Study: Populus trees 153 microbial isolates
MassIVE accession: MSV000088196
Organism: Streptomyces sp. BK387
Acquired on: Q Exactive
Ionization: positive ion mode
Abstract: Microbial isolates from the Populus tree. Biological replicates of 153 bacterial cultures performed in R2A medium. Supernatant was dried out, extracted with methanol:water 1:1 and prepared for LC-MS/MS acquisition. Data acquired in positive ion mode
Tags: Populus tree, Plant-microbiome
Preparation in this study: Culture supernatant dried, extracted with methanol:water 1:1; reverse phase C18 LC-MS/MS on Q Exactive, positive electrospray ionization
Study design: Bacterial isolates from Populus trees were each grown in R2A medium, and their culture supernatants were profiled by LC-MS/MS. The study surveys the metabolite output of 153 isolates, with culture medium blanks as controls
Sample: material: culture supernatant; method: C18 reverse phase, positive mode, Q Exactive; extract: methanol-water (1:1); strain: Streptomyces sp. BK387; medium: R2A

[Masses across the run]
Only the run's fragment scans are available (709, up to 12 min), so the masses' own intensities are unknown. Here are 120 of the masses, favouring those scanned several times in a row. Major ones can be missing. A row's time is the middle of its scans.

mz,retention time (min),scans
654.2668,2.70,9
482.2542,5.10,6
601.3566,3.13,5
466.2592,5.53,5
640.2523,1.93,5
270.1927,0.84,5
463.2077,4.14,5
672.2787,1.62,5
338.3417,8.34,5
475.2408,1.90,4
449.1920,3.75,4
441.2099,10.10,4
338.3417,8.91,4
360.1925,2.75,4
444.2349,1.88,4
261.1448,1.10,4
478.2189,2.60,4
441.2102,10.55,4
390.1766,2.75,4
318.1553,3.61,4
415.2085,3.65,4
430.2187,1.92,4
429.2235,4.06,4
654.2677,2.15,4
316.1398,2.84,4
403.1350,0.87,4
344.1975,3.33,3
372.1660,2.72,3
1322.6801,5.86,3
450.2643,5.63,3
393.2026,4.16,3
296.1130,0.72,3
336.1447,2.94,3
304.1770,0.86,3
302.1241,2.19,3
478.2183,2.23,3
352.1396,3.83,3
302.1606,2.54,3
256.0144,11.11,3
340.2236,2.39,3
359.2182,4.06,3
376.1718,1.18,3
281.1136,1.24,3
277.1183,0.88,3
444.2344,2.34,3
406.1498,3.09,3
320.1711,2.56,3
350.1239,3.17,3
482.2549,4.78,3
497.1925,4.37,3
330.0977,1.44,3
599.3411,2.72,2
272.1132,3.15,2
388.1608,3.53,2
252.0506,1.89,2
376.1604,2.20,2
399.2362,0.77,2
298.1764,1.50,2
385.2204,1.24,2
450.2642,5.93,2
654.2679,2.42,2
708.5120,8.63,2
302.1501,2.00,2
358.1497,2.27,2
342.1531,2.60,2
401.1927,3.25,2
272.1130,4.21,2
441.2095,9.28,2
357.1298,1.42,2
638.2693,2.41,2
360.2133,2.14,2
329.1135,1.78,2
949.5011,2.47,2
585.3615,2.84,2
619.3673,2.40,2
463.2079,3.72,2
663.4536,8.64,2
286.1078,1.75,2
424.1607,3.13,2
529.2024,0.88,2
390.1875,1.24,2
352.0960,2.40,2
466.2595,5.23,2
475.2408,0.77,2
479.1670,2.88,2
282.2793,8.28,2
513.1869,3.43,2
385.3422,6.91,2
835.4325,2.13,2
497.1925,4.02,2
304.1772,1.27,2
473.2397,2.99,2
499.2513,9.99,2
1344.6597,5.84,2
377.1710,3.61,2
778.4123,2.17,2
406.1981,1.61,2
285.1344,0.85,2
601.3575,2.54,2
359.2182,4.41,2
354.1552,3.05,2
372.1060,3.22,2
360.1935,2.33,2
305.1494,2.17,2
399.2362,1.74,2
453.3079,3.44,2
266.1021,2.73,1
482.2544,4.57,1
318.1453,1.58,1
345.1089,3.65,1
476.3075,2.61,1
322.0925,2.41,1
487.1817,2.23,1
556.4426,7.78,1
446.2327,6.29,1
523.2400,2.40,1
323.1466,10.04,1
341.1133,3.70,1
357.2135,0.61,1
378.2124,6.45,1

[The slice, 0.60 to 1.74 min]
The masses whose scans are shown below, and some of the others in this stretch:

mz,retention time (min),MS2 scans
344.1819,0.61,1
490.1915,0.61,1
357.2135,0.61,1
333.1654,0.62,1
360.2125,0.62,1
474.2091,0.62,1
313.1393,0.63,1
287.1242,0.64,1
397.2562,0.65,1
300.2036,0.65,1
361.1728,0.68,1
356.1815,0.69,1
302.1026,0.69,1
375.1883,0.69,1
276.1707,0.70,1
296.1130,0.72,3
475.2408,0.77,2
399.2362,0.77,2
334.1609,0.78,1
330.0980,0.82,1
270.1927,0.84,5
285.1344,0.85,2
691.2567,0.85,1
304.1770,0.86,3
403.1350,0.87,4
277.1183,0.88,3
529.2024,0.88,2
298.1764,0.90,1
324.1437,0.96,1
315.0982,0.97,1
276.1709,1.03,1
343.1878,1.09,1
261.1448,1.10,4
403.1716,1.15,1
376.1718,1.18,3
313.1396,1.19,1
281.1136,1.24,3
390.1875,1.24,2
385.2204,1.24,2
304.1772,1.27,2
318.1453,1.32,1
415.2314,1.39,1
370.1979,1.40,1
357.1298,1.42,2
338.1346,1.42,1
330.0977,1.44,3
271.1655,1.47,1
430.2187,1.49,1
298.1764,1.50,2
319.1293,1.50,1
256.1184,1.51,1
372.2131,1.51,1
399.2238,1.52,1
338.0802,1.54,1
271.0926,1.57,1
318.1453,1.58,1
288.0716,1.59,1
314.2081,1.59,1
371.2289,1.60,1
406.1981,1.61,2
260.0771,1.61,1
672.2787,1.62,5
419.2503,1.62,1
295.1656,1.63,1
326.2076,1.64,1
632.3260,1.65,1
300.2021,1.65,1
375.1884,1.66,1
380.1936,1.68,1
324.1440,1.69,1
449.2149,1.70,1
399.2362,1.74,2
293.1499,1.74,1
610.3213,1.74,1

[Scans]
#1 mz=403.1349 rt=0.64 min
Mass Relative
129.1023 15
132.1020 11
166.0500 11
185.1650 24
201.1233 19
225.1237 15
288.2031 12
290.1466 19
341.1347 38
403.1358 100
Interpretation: C16H23N2O10+ fits the precursor's mass; [M+H]+ of C16H22N2O10. Structure not assigned.
Fragment ions: 403.1358 C16H23N2O10+ precursor; 341.1347 C15H21N2O7+ (loss of CH2O3); 225.1237 C11H17N2O3+ (loss of C5H6O7); 201.1233 C9H17N2O3+; 166.0500 C8H8NO3+; 132.1020 C6H14NO2+; 129.1023 C6H13N2O+

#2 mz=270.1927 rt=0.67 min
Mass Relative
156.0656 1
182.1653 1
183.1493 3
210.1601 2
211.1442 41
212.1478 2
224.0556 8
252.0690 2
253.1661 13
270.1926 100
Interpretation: Likely formula C12H23N5O2 ([M+H]+, ion C12H24N5O2+). Estimated probability 0.99. Likely class: Carboxylic acids and derivatives.
Fragment ions: 270.1926 C12H24N5O2+ precursor; 253.1661 C12H21N4O2+ (loss of NH3); 211.1442 C11H19N2O2+ (loss of CH5N3); 210.1601 C11H20N3O+ (loss of CH4N2O); 183.1493 C10H19N2O+ (loss of C2H5N3O)
Structure candidates for C12H23N5O2 [M+H]+, most likely first: cyclo(L-Leu-Arg), CC(C)CC1NC(=O)C(CCCNC(=N)N)NC1=O, p=43%; CCC(C)C1NC(=O)C(CCCNC(=N)N)NC1=O (in silico), p=4%; not listed, p=53%

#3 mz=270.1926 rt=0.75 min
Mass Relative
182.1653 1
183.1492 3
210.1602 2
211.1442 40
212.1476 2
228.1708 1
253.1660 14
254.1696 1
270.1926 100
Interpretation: Likely formula C12H23N5O2 ([M+H]+, ion C12H24N5O2+). Estimated probability 0.99. Likely class: Carboxylic acids and derivatives.
Fragment ions: 270.1926 C12H24N5O2+ precursor; 253.1660 C12H21N4O2+ (loss of NH3); 211.1442 C11H19N2O2+ (loss of CH5N3); 210.1602 C11H20N3O+ (loss of CH4N2O); 183.1492 C10H19N2O+ (loss of C2H5N3O)
Structure candidates for C12H23N5O2 [M+H]+, most likely first: cyclo(L-Leu-Arg), CC(C)CC1NC(=O)C(CCCNC(=N)N)NC1=O, p=43%; CCC(C)C1NC(=O)C(CCCNC(=N)N)NC1=O (in silico), p=4%; not listed, p=53%

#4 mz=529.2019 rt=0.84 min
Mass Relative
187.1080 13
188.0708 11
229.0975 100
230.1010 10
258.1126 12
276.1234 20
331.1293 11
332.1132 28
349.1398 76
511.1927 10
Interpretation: Likely formula C23H32N2O12 ([M+H]+, ion C23H33N2O12+). Estimated probability 0.98.
Fragment ions: 511.1927 C23H31N2O11+ (loss of H2O); 349.1398 C17H21N2O6+ (loss of C6H12O6); 332.1132 C17H18NO6+ (loss of C6H15NO6); 331.1293 C17H19N2O5+ (loss of C6H14O7); 276.1234 C15H18NO4+; 258.1126 C15H16NO3+; 229.0975 C13H13N2O2+; 188.0708 C11H10NO2+; 187.1080 C8H15N2O3+

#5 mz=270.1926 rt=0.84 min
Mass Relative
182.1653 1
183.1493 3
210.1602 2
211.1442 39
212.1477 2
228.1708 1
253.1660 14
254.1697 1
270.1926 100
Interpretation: Likely formula C12H23N5O2 ([M+H]+, ion C12H24N5O2+). Estimated probability 0.99. Likely class: Carboxylic acids and derivatives.
Fragment ions: 270.1926 C12H24N5O2+ precursor; 253.1660 C12H21N4O2+ (loss of NH3); 211.1442 C11H19N2O2+ (loss of CH5N3); 210.1602 C11H20N3O+ (loss of CH4N2O); 183.1493 C10H19N2O+ (loss of C2H5N3O)
Structure candidates for C12H23N5O2 [M+H]+, most likely first: cyclo(L-Leu-Arg), CC(C)CC1NC(=O)C(CCCNC(=N)N)NC1=O, p=42%; CCC(C)C1NC(=O)C(CCCNC(=N)N)NC1=O (in silico), p=4%; not listed, p=54%

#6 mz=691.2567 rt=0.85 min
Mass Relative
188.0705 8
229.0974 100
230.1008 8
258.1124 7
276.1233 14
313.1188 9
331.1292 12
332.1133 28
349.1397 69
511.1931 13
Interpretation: Likely formula C29H42N2O17 ([M+H]+, ion C29H43N2O17+). Estimated probability 0.93.
Fragment ions: 511.1931 C23H31N2O11+ (loss of C6H12O6); 349.1397 C17H21N2O6+; 332.1133 C17H18NO6+; 331.1292 C17H19N2O5+; 313.1188 C17H17N2O4+; 276.1233 C15H18NO4+; 258.1124 C15H16NO3+; 229.0974 C13H13N2O2+; 188.0705 C11H10NO2+

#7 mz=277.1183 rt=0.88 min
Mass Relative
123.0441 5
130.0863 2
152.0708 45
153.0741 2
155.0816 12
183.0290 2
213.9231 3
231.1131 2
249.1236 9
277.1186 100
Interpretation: The ion is C14H17N2O4+. Estimated probability 1.00. Likely class: Carboxylic acids and derivatives.
Fragment ions: 277.1186 C14H17N2O4+ precursor; 249.1236 C13H17N2O3+ (loss of CO); 231.1131 C13H15N2O2+ (loss of CH2O2); 155.0816 C7H11N2O2+ (loss of C7H6O2); 152.0708 C8H10NO2+ (loss of C6H7NO2); 130.0863 C6H12NO2+ (loss of C8H5NO2); 123.0441 C7H7O2+ (loss of C7H10N2O2)

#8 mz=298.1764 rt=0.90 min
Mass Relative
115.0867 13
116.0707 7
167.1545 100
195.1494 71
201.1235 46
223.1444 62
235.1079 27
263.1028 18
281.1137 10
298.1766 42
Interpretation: Ion formula probably C14H24N3O4+. Estimated probability 0.52.
Fragment ions: 298.1766 C14H24N3O4+ precursor; 235.1079 C12H15N2O3+; 223.1444 C12H19N2O2+ (loss of C2H5NO2); 201.1235 C9H17N2O3+ (loss of C5H7NO); 195.1494 C11H19N2O+ (loss of C3H5NO3); 167.1545 C10H19N2+ (loss of C4H5NO4); 116.0707 C5H10NO2+ (loss of C9H14N2O2); 115.0867 C5H11N2O+ (loss of C9H13NO3)

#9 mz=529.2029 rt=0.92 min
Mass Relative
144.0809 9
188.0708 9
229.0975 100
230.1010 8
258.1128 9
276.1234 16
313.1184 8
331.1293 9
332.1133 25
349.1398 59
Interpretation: Likely formula C23H32N2O12 ([M+H]+, ion C23H33N2O12+). Estimated probability 0.98.
Fragment ions: 349.1398 C17H21N2O6+ (loss of C6H12O6); 332.1133 C17H18NO6+ (loss of C6H15NO6); 331.1293 C17H19N2O5+ (loss of C6H14O7); 276.1234 C15H18NO4+; 258.1128 C15H16NO3+; 229.0975 C13H13N2O2+; 188.0708 C11H10NO2+; 144.0809 C10H10N+

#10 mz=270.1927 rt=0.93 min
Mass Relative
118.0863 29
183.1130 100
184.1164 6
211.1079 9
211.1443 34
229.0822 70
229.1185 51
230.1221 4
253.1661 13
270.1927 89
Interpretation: Likely formula C12H23N5O2 ([M+H]+, ion C12H24N5O2+). Estimated probability 0.92. Likely class: Carboxylic acids and derivatives.
Fragment ions: 270.1927 C12H24N5O2+ precursor; 253.1661 C12H21N4O2+ (loss of NH3); 211.1443 C11H19N2O2+ (loss of CH5N3); 183.1130 C9H15N2O2+ (loss of C3H9N3); 118.0863 C5H12NO2+ (loss of C7H12N4)
Structure candidates for C12H23N5O2 [M+H]+, most likely first: cyclo(L-Leu-Arg), CC(C)CC1NC(=O)C(CCCNC(=N)N)NC1=O, p=27%; CCC(C)C1NC(=O)C(CCCNC(=N)N)NC1=O (in silico), p=3%; not listed, p=70%

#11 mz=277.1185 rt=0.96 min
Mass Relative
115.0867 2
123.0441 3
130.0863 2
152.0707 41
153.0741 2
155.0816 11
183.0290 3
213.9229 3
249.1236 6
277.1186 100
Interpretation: The ion is C14H17N2O4+. Estimated probability 1.00. Likely class: Carboxylic acids and derivatives.
Fragment ions: 277.1186 C14H17N2O4+ precursor; 249.1236 C13H17N2O3+ (loss of CO); 155.0816 C7H11N2O2+ (loss of C7H6O2); 152.0707 C8H10NO2+ (loss of C6H7NO2); 130.0863 C6H12NO2+ (loss of C8H5NO2); 123.0441 C7H7O2+ (loss of C7H10N2O2); 115.0867 C5H11N2O+ (loss of C9H6O3)

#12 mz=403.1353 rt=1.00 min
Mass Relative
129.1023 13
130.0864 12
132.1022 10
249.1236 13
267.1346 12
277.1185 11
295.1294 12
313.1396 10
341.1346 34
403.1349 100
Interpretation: Level 4: C16H22N2O10 | [M+H]+.
Fragment ions: 403.1349 C16H23N2O10+ precursor; 341.1346 C15H21N2O7+ (loss of CH2O3); 313.1396 C14H21N2O6+ (loss of C2H2O4); 295.1294 C14H19N2O5+ (loss of C2H4O5); 277.1185 C14H17N2O4+ (loss of C2H6O6); 267.1346 C13H19N2O4+ (loss of C3H4O6); 249.1236 C13H17N2O3+ (loss of C3H6O7); 132.1022 C6H14NO2+; 130.0864 C6H12NO2+; 129.1023 C6H13N2O+

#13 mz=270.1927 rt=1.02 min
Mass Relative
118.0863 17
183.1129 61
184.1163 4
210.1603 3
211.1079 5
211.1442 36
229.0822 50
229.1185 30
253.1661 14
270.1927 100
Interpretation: Likely formula C12H23N5O2 ([M+H]+, ion C12H24N5O2+). Estimated probability 0.92. Likely class: Carboxylic acids and derivatives.
Fragment ions: 270.1927 C12H24N5O2+ precursor; 253.1661 C12H21N4O2+ (loss of NH3); 211.1442 C11H19N2O2+ (loss of CH5N3); 210.1603 C11H20N3O+ (loss of CH4N2O); 183.1129 C9H15N2O2+ (loss of C3H9N3); 118.0863 C5H12NO2+ (loss of C7H12N4)
Structure candidates for C12H23N5O2 [M+H]+, most likely first: cyclo(L-Leu-Arg), CC(C)CC1NC(=O)C(CCCNC(=N)N)NC1=O, p=27%; CCC(C)C1NC(=O)C(CCCNC(=N)N)NC1=O (in silico), p=3%; not listed, p=70%

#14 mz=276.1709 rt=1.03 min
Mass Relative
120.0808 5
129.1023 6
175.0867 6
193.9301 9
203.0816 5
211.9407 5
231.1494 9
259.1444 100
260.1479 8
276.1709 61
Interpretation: Likely formula C15H21N3O2 ([M+H]+, ion C15H22N3O2+). Estimated probability 0.70. Likely class: Carboxylic acids and derivatives.
Fragment ions: 276.1709 C15H22N3O2+ precursor; 259.1444 C15H19N2O2+ (loss of NH3); 231.1494 C14H19N2O+ (loss of CH3NO); 203.0816 C11H11N2O2+ (loss of C4H11N); 175.0867 C10H11N2O+ (loss of C5H11NO); 129.1023 C6H13N2O+ (loss of C9H9NO); 120.0808 C8H10N+ (loss of C7H12N2O2)
Structure candidates for C15H21N3O2 [M+H]+, most likely first: 3-(4-aminobutyl)-6-benzylpiperazine-2,5-dione, NCCCCC1NC(=O)C(Cc2ccccc2)NC1=O, p=39%; not listed, p=61%

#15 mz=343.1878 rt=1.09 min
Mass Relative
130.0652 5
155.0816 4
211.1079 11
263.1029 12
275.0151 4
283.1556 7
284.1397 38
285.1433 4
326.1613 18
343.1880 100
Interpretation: Likely formula C17H22N6O2 ([M+H]+, ion C17H23N6O2+). Estimated probability 0.95.
Fragment ions: 343.1880 C17H23N6O2+ precursor; 326.1613 C17H20N5O2+ (loss of NH3); 284.1397 C16H18N3O2+ (loss of CH5N3); 283.1556 C16H19N4O+ (loss of CH4N2O); 155.0816 C7H11N2O2+ (loss of C10H12N4); 130.0652 C9H8N+

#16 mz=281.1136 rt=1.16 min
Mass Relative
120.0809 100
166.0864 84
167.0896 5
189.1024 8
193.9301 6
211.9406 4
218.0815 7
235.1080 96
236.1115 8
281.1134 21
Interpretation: [M+H]+ of C13H16N2O5. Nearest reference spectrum Asp-Phe, NC(CC(=O)O)C(=O)NC(Cc1ccccc1)C(=O)O; the fit is partial, so an isomer is as likely.
Fragment ions: 281.1134 C13H17N2O5+ precursor; 235.1080 C12H15N2O3+ (loss of CH2O2); 166.0864 C9H12NO2+ (loss of C4H5NO3); 120.0809 C8H10N+ (loss of C5H7NO5)

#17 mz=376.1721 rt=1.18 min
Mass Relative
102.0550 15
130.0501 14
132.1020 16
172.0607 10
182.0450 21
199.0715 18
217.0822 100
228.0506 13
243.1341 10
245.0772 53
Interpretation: Likely formula C15H25N3O8 ([M+H]+, ion C15H26N3O8+). Estimated probability 1.00.
Fragment ions: 245.0772 C9H13N2O6+ (loss of C6H13NO2); 243.1341 C11H19N2O4+ (loss of C4H7NO4); 228.0506 C9H10NO6+ (loss of C6H16N2O2); 217.0822 C8H13N2O5+ (loss of C7H13NO3); 199.0715 C8H11N2O4+ (loss of C7H15NO4); 182.0450 C8H8NO4+ (loss of C7H18N2O4); 172.0607 C7H10NO4+; 132.1020 C6H14NO2+; 130.0501 C5H8NO3+; 102.0550 C4H8NO2+

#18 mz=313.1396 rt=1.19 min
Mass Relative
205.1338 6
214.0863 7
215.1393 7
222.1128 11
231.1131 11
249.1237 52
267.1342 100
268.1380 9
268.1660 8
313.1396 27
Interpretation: The ion is C14H21N2O6+. Estimated probability 1.00. Likely class: Carboxylic acids and derivatives.
Fragment ions: 313.1396 C14H21N2O6+ precursor; 267.1342 C13H19N2O4+ (loss of CH2O2); 249.1237 C13H17N2O3+ (loss of CH2O2 + H2O); 231.1131 C13H15N2O2+; 222.1128 C12H16NO3+ (loss of C2H5NO3); 215.1393 C10H19N2O3+ (loss of C4H2O3); 214.0863 C13H12NO2+; 205.1338 C12H17N2O+ (loss of C2H4O5)

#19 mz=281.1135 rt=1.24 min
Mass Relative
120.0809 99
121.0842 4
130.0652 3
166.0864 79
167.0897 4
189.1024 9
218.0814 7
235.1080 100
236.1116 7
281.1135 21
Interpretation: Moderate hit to Asp-Phe, NC(CC(=O)O)C(=O)NC(Cc1ccccc1)C(=O)O; C13H16N2O5 as [M+H]+. The formula is firmer than the structure. Class: Organic acids and derivatives / Carboxylic acids and derivatives.
Fragment ions: 281.1135 C13H17N2O5+ precursor; 235.1080 C12H15N2O3+ (loss of CH2O2); 166.0864 C9H12NO2+ (loss of C4H5NO3); 130.0652 C9H8N+ (loss of C4H9NO5); 120.0809 C8H10N+ (loss of C5H7NO5)

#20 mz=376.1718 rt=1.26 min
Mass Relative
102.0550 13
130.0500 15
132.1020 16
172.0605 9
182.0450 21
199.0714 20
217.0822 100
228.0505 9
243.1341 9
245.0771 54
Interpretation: Likely formula C15H25N3O8 ([M+H]+, ion C15H26N3O8+). Estimated probability 1.00.
Fragment ions: 245.0771 C9H13N2O6+ (loss of C6H13NO2); 243.1341 C11H19N2O4+ (loss of C4H7NO4); 228.0505 C9H10NO6+ (loss of C6H16N2O2); 217.0822 C8H13N2O5+ (loss of C7H13NO3); 199.0714 C8H11N2O4+ (loss of C7H15NO4); 182.0450 C8H8NO4+ (loss of C7H18N2O4); 172.0605 C7H10NO4+; 132.1020 C6H14NO2+; 130.0500 C5H8NO3+; 102.0550 C4H8NO2+

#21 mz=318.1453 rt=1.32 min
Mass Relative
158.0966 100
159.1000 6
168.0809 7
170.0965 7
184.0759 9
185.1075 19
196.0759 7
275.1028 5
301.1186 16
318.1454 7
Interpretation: Likely formula C16H19N3O4 ([M+H]+, ion C16H20N3O4+). Estimated probability 1.00.
Fragment ions: 318.1454 C16H20N3O4+ precursor; 301.1186 C16H17N2O4+ (loss of NH3); 275.1028 C14H15N2O4+ (loss of C2H5N); 196.0759 C13H10NO+ (loss of C3H10N2O3); 185.1075 C12H13N2+ (loss of C4H7NO4); 184.0759 C12H10NO+ (loss of C4H10N2O3); 170.0965 C12H12N+ (loss of C4H8N2O4); 168.0809 C12H10N+ (loss of C4H10N2O4); 158.0966 C11H12N+ (loss of C5H8N2O4)
Structure candidates for C16H19N3O4 [M+H]+, most likely first: CC1NC(C(=O)NC(CO)C(=O)O)Cc2c1[nH]c1ccccc21 (in silico), p=14%; not listed, p=86%

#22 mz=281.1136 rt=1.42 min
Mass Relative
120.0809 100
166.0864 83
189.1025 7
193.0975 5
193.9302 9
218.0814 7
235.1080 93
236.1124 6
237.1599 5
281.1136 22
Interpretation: Tentative: Asp-Phe (C13H16N2O5, [M+H]+), NC(CC(=O)O)C(=O)NC(Cc1ccccc1)C(=O)O, or a close isomer.
Fragment ions: 281.1136 C13H17N2O5+ precursor; 235.1080 C12H15N2O3+ (loss of CH2O2); 166.0864 C9H12NO2+ (loss of C4H5NO3); 120.0809 C8H10N+ (loss of C5H7NO5)

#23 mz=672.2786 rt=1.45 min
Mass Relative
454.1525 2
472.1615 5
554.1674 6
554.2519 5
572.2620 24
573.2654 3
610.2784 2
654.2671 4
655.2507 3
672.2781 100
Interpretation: Formula C31H38FN7O9 ([M+H]+), rings plus double bonds: 16. No structure assigned.
Fragment ions: 672.2781 C31H39FN7O9+ precursor; 655.2507 C31H36FN6O9+ (loss of NH3); 654.2671 C31H37FN7O8+ (loss of H2O); 610.2784 C30H37FN7O6+ (loss of CH2O3); 554.1674 C26H25FN5O8+ (loss of C5H14N2O)

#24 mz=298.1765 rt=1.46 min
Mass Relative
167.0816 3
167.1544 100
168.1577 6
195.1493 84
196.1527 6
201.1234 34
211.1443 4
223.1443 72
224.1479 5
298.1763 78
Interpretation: Ion formula probably C14H24N3O4+. Estimated probability 0.52.
Fragment ions: 298.1763 C14H24N3O4+ precursor; 223.1443 C12H19N2O2+ (loss of C2H5NO2); 211.1443 C11H19N2O2+ (loss of C3H5NO2); 201.1234 C9H17N2O3+ (loss of C5H7NO); 195.1493 C11H19N2O+ (loss of C3H5NO3); 167.1544 C10H19N2+ (loss of C4H5NO4)

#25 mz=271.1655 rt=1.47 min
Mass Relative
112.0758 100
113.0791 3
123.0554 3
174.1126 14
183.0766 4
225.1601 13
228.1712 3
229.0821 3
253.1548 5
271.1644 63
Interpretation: Likely formula C13H22N2O4 ([M+H]+, ion C13H23N2O4+). Estimated probability 0.98. Likely class: Carboxylic acids and derivatives.
Fragment ions: 271.1644 C13H23N2O4+ precursor; 253.1548 C13H21N2O3+ (loss of H2O); 225.1601 C12H21N2O2+ (loss of CH2O2); 174.1126 C8H16NO3+ (loss of C5H7NO); 112.0758 C6H10NO+ (loss of C7H13NO3)

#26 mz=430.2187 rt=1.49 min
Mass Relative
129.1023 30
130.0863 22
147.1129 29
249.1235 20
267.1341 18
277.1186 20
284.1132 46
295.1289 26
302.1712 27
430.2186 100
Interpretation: Ion formula probably C19H32N3O8+. Estimated probability 0.83.
Fragment ions: 430.2186 C19H32N3O8+ precursor; 302.1712 C13H24N3O5+ (loss of C6H8O3); 295.1289 C14H19N2O5+ (loss of C5H13NO3); 284.1132 C13H18NO6+ (loss of C6H14N2O2); 267.1341 C13H19N2O4+ (loss of C6H13NO4); 249.1235 C13H17N2O3+ (loss of C6H15NO5); 147.1129 C6H15N2O2+; 130.0863 C6H12NO2+; 129.1023 C6H13N2O+

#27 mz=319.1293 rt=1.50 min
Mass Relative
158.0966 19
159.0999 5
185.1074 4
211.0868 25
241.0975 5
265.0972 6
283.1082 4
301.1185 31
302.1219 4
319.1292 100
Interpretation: Ion formula probably C16H19N2O5+. Estimated probability 0.65.
Fragment ions: 319.1292 C16H19N2O5+ precursor; 301.1185 C16H17N2O4+ (loss of H2O); 283.1082 C16H15N2O3+ (loss of 2 H2O); 265.0972 C16H13N2O2+ (loss of 3 H2O); 241.0975 C14H13N2O2+ (loss of C2H6O3); 211.0868 C13H11N2O+ (loss of C3H8O4); 185.1074 C12H13N2+ (loss of C4H6O5); 158.0966 C11H12N+ (loss of C5H7NO5)

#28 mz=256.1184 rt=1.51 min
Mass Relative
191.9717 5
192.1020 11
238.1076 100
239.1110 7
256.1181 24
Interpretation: Ion formula probably C12H18NO5+. Estimated probability 0.87.
Fragment ions: 256.1181 C12H18NO5+ precursor; 238.1076 C12H16NO4+ (loss of H2O); 192.1020 C11H14NO2+ (loss of CH2O2 + H2O)

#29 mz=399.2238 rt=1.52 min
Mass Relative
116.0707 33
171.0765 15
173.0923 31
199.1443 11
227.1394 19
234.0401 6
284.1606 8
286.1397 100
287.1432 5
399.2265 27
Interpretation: Likely formula C18H30N4O6 ([M+H]+, ion C18H31N4O6+). Estimated probability 0.98. Likely class: Carboxylic acids and derivatives.
Fragment ions: 399.2265 C18H31N4O6+ precursor; 286.1397 C12H20N3O5+ (loss of C6H11NO); 284.1606 C13H22N3O4+ (loss of C5H9NO2); 227.1394 C11H19N2O3+ (loss of C7H12N2O3); 199.1443 C10H19N2O2+; 173.0923 C7H13N2O3+; 171.0765 C7H11N2O3+; 116.0707 C5H10NO2+

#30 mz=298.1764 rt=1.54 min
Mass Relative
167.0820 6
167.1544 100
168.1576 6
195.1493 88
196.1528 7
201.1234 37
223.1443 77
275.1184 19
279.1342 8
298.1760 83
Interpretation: Ion formula probably C14H24N3O4+. Estimated probability 0.52.
Fragment ions: 298.1760 C14H24N3O4+ precursor; 223.1443 C12H19N2O2+ (loss of C2H5NO2); 201.1234 C9H17N2O3+ (loss of C5H7NO); 195.1493 C11H19N2O+ (loss of C3H5NO3); 167.1544 C10H19N2+ (loss of C4H5NO4); 167.0820 C8H11N2O2+ (loss of C6H13NO2)

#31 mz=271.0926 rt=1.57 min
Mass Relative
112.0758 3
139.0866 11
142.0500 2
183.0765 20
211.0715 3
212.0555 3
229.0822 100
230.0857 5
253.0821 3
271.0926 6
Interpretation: The ion is C11H15N2O6+. Estimated probability 1.00. Likely class: Carboxylic acids and derivatives.
Fragment ions: 271.0926 C11H15N2O6+ precursor; 229.0822 C9H13N2O5+ (loss of C2H2O); 183.0765 C8H11N2O3+ (loss of C3H4O3); 139.0866 C7H11N2O+ (loss of C4H4O5)

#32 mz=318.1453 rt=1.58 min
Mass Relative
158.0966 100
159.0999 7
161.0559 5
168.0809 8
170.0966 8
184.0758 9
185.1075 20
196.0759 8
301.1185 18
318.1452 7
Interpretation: Likely formula C16H19N3O4 ([M+H]+, ion C16H20N3O4+). Estimated probability 1.00.
Fragment ions: 318.1452 C16H20N3O4+ precursor; 301.1185 C16H17N2O4+ (loss of NH3); 196.0759 C13H10NO+ (loss of C3H10N2O3); 185.1075 C12H13N2+ (loss of C4H7NO4); 184.0758 C12H10NO+ (loss of C4H10N2O3); 170.0966 C12H12N+ (loss of C4H8N2O4); 168.0809 C12H10N+ (loss of C4H10N2O4); 161.0559 C5H9N2O4+ (loss of C11H11N); 158.0966 C11H12N+ (loss of C5H8N2O4)
Structure candidates for C16H19N3O4 [M+H]+, most likely first: CC1NC(C(=O)NC(CO)C(=O)O)Cc2c1[nH]c1ccccc21 (in silico), p=14%; not listed, p=86%

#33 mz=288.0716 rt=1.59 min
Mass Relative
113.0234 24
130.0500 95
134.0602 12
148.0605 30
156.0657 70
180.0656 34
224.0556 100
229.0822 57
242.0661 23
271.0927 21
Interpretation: Likely formula C11H13NO8 ([M+H]+, ion C11H14NO8+). Estimated probability 0.86. Likely class: Carboxylic acids and derivatives.
Fragment ions: 242.0661 C10H12NO6+ (loss of CH2O2); 224.0556 C10H10NO5+ (loss of CH2O2 + H2O); 180.0656 C9H10NO3+ (loss of C2H4O5); 156.0657 C7H10NO3+ (loss of C4H4O5); 148.0605 C5H10NO4+ (loss of C6H4O4); 134.0602 C8H8NO+ (loss of C3H6O7); 130.0500 C5H8NO3+ (loss of C6H6O5); 113.0234 C5H5O3+ (loss of C6H9NO5)

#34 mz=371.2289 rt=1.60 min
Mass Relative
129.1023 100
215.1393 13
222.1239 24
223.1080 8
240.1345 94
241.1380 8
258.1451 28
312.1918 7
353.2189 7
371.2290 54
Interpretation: The ion is C17H31N4O5+. Estimated probability 1.00.
Fragment ions: 371.2290 C17H31N4O5+ precursor; 353.2189 C17H29N4O4+ (loss of H2O); 312.1918 C15H26N3O4+ (loss of C2H5NO); 258.1451 C11H20N3O4+ (loss of C6H11NO); 240.1345 C11H18N3O3+ (loss of C6H13NO2); 223.1080 C11H15N2O3+ (loss of C6H16N2O2); 222.1239 C11H16N3O2+ (loss of C6H15NO3); 215.1393 C10H19N2O3+ (loss of C7H12N2O2); 129.1023 C6H13N2O+

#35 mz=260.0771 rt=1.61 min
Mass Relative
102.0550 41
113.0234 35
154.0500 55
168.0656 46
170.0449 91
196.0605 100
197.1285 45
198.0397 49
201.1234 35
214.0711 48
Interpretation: The ion is C10H14NO7+. Estimated probability 0.99. Likely class: Carboxylic acids and derivatives.
Fragment ions: 214.0711 C9H12NO5+ (loss of CH2O2); 198.0397 C8H8NO5+ (loss of C2H6O2); 196.0605 C9H10NO4+ (loss of CH2O2 + H2O); 170.0449 C7H8NO4+ (loss of C3H6O3); 168.0656 C8H10NO3+ (loss of C2H4O4); 154.0500 C7H8NO3+ (loss of C3H6O4); 113.0234 C5H5O3+ (loss of C5H9NO4); 102.0550 C4H8NO2+ (loss of C6H6O5)

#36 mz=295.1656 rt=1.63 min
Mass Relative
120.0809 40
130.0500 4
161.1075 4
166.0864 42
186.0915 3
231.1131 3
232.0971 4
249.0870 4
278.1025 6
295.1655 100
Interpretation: The ion is C15H23N2O4+. Possibly formed in the source. Estimated probability 0.96.
Fragment ions: 295.1655 C15H23N2O4+ precursor; 232.0971 C13H14NO3+; 231.1131 C13H15N2O2+; 186.0915 C12H12NO+; 166.0864 C9H12NO2+ (loss of C6H11NO2); 161.1075 C10H13N2+ (loss of C5H10O4); 130.0500 C5H8NO3+ (loss of C10H15NO); 120.0809 C8H10N+ (loss of C7H13NO4)

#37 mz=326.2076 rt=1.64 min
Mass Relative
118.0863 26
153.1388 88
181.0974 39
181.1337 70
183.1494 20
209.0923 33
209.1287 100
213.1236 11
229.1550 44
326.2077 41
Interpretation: Likely formula C16H27N3O4 ([M+H]+, ion C16H28N3O4+). Estimated probability 0.99.
Fragment ions: 326.2077 C16H28N3O4+ precursor; 229.1550 C11H21N2O3+ (loss of C5H7NO); 213.1236 C10H17N2O3+ (loss of C6H11NO); 209.1287 C11H17N2O2+ (loss of C5H11NO2); 209.0923 C10H13N2O3+ (loss of C6H15NO); 183.1494 C10H19N2O+ (loss of C6H9NO3); 181.1337 C10H17N2O+ (loss of C6H11NO3); 181.0974 C9H13N2O2+ (loss of C7H15NO2); 153.1388 C9H17N2+ (loss of C7H11NO4); 118.0863 C5H12NO2+

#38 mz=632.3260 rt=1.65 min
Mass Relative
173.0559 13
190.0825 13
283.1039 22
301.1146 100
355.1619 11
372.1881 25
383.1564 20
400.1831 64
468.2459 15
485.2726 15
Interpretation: Likely formula C26H45N7O11 ([M+H]+, ion C26H46N7O11+). Estimated probability 0.91.
Fragment ions: 355.1619 C15H23N4O6+; 301.1146 C11H17N4O6+; 283.1039 C11H15N4O5+; 190.0825 C6H12N3O4+; 173.0559 C6H9N2O4+

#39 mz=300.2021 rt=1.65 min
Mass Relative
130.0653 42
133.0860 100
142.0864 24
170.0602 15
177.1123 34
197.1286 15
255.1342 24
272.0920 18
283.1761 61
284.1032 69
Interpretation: The ion is C12H30NO7+. Estimated probability 0.97.
Fragment ions: 283.1761 C12H27O7+ (loss of NH3); 133.0860 C6H13O3+

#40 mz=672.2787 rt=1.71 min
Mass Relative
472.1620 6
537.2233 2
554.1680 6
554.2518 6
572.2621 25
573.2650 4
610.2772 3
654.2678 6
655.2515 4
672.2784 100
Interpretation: Formula C31H38FN7O9 ([M+H]+), rings plus double bonds: 16. No structure assigned.
Fragment ions: 672.2784 C31H39FN7O9+ precursor; 655.2515 C31H36FN6O9+ (loss of NH3); 654.2678 C31H37FN7O8+ (loss of H2O); 610.2772 C30H37FN7O6+ (loss of CH2O3); 554.1680 C26H25FN5O8+ (loss of C5H14N2O)

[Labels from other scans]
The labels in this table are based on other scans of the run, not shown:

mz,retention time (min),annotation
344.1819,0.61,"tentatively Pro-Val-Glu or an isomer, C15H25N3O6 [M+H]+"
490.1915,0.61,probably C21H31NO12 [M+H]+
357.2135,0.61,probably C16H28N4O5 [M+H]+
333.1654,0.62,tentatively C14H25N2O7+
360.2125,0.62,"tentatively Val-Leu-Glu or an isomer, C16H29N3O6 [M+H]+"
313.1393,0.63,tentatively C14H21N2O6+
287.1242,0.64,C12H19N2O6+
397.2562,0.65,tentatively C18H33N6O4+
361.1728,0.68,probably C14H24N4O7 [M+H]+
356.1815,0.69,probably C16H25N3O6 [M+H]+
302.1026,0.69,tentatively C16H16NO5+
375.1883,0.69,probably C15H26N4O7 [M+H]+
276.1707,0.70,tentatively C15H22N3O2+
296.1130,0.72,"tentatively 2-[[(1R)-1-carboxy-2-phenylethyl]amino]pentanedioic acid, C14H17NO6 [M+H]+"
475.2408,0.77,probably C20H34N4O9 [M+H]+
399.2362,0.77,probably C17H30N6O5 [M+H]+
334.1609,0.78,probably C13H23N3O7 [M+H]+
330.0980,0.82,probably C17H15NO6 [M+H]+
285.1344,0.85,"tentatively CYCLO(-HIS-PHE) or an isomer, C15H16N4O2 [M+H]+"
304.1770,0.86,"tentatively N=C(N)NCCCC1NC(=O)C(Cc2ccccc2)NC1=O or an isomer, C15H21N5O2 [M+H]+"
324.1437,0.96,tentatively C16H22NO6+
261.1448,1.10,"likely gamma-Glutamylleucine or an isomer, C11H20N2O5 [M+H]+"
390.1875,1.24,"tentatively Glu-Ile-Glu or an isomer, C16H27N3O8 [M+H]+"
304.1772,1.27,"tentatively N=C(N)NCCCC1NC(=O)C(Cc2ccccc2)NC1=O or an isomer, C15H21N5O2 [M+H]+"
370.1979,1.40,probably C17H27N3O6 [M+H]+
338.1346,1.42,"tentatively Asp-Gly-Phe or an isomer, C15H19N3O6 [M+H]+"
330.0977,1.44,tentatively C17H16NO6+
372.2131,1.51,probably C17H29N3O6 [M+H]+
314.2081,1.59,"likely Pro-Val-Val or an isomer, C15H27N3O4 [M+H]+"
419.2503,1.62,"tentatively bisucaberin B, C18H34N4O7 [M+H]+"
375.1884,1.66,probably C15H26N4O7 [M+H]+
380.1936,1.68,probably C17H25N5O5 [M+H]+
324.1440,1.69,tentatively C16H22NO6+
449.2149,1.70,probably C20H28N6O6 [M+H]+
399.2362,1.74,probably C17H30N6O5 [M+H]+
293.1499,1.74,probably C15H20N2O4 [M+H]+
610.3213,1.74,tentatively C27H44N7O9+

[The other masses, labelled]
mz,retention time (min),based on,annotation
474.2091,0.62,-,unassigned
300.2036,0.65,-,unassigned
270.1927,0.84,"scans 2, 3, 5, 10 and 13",probably C12H23N5O2 [M+H]+
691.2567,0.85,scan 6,probably C29H42N2O17 [M+H]+
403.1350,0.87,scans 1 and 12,probably C16H22N2O10 [M+H]+
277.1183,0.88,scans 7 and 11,C14H17N2O4+
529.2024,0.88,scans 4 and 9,probably C23H32N2O12 [M+H]+
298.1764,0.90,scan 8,tentatively C14H24N3O4+
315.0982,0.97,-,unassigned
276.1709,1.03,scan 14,probably C15H21N3O2 [M+H]+
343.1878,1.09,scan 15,probably C17H22N6O2 [M+H]+
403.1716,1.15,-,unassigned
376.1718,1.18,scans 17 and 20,probably C15H25N3O8 [M+H]+
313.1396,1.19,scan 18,C14H21N2O6+
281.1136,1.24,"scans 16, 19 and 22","tentatively Asp-Phe or an isomer, C13H16N2O5 [M+H]+"
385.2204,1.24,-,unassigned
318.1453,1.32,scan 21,probably C16H19N3O4 [M+H]+
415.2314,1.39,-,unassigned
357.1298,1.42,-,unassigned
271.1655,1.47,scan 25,probably C13H22N2O4 [M+H]+
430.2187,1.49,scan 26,tentatively C19H32N3O8+
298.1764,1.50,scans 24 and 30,tentatively C14H24N3O4+
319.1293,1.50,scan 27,tentatively C16H19N2O5+
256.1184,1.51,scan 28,tentatively C12H18NO5+
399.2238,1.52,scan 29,probably C18H30N4O6 [M+H]+
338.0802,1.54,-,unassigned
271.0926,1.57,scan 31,C11H15N2O6+
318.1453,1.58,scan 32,probably C16H19N3O4 [M+H]+
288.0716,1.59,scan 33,probably C11H13NO8 [M+H]+
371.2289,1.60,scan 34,C17H31N4O5+
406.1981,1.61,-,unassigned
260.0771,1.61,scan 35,C10H14NO7+
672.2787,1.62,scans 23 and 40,probably C31H38FN7O9 [M+H]+
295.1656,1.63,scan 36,C15H23N2O4+
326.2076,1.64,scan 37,probably C16H27N3O4 [M+H]+
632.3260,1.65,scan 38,probably C26H45N7O11 [M+H]+
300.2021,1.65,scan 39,"C12H30NO7+, in a PEG-type series, so probably a contaminant"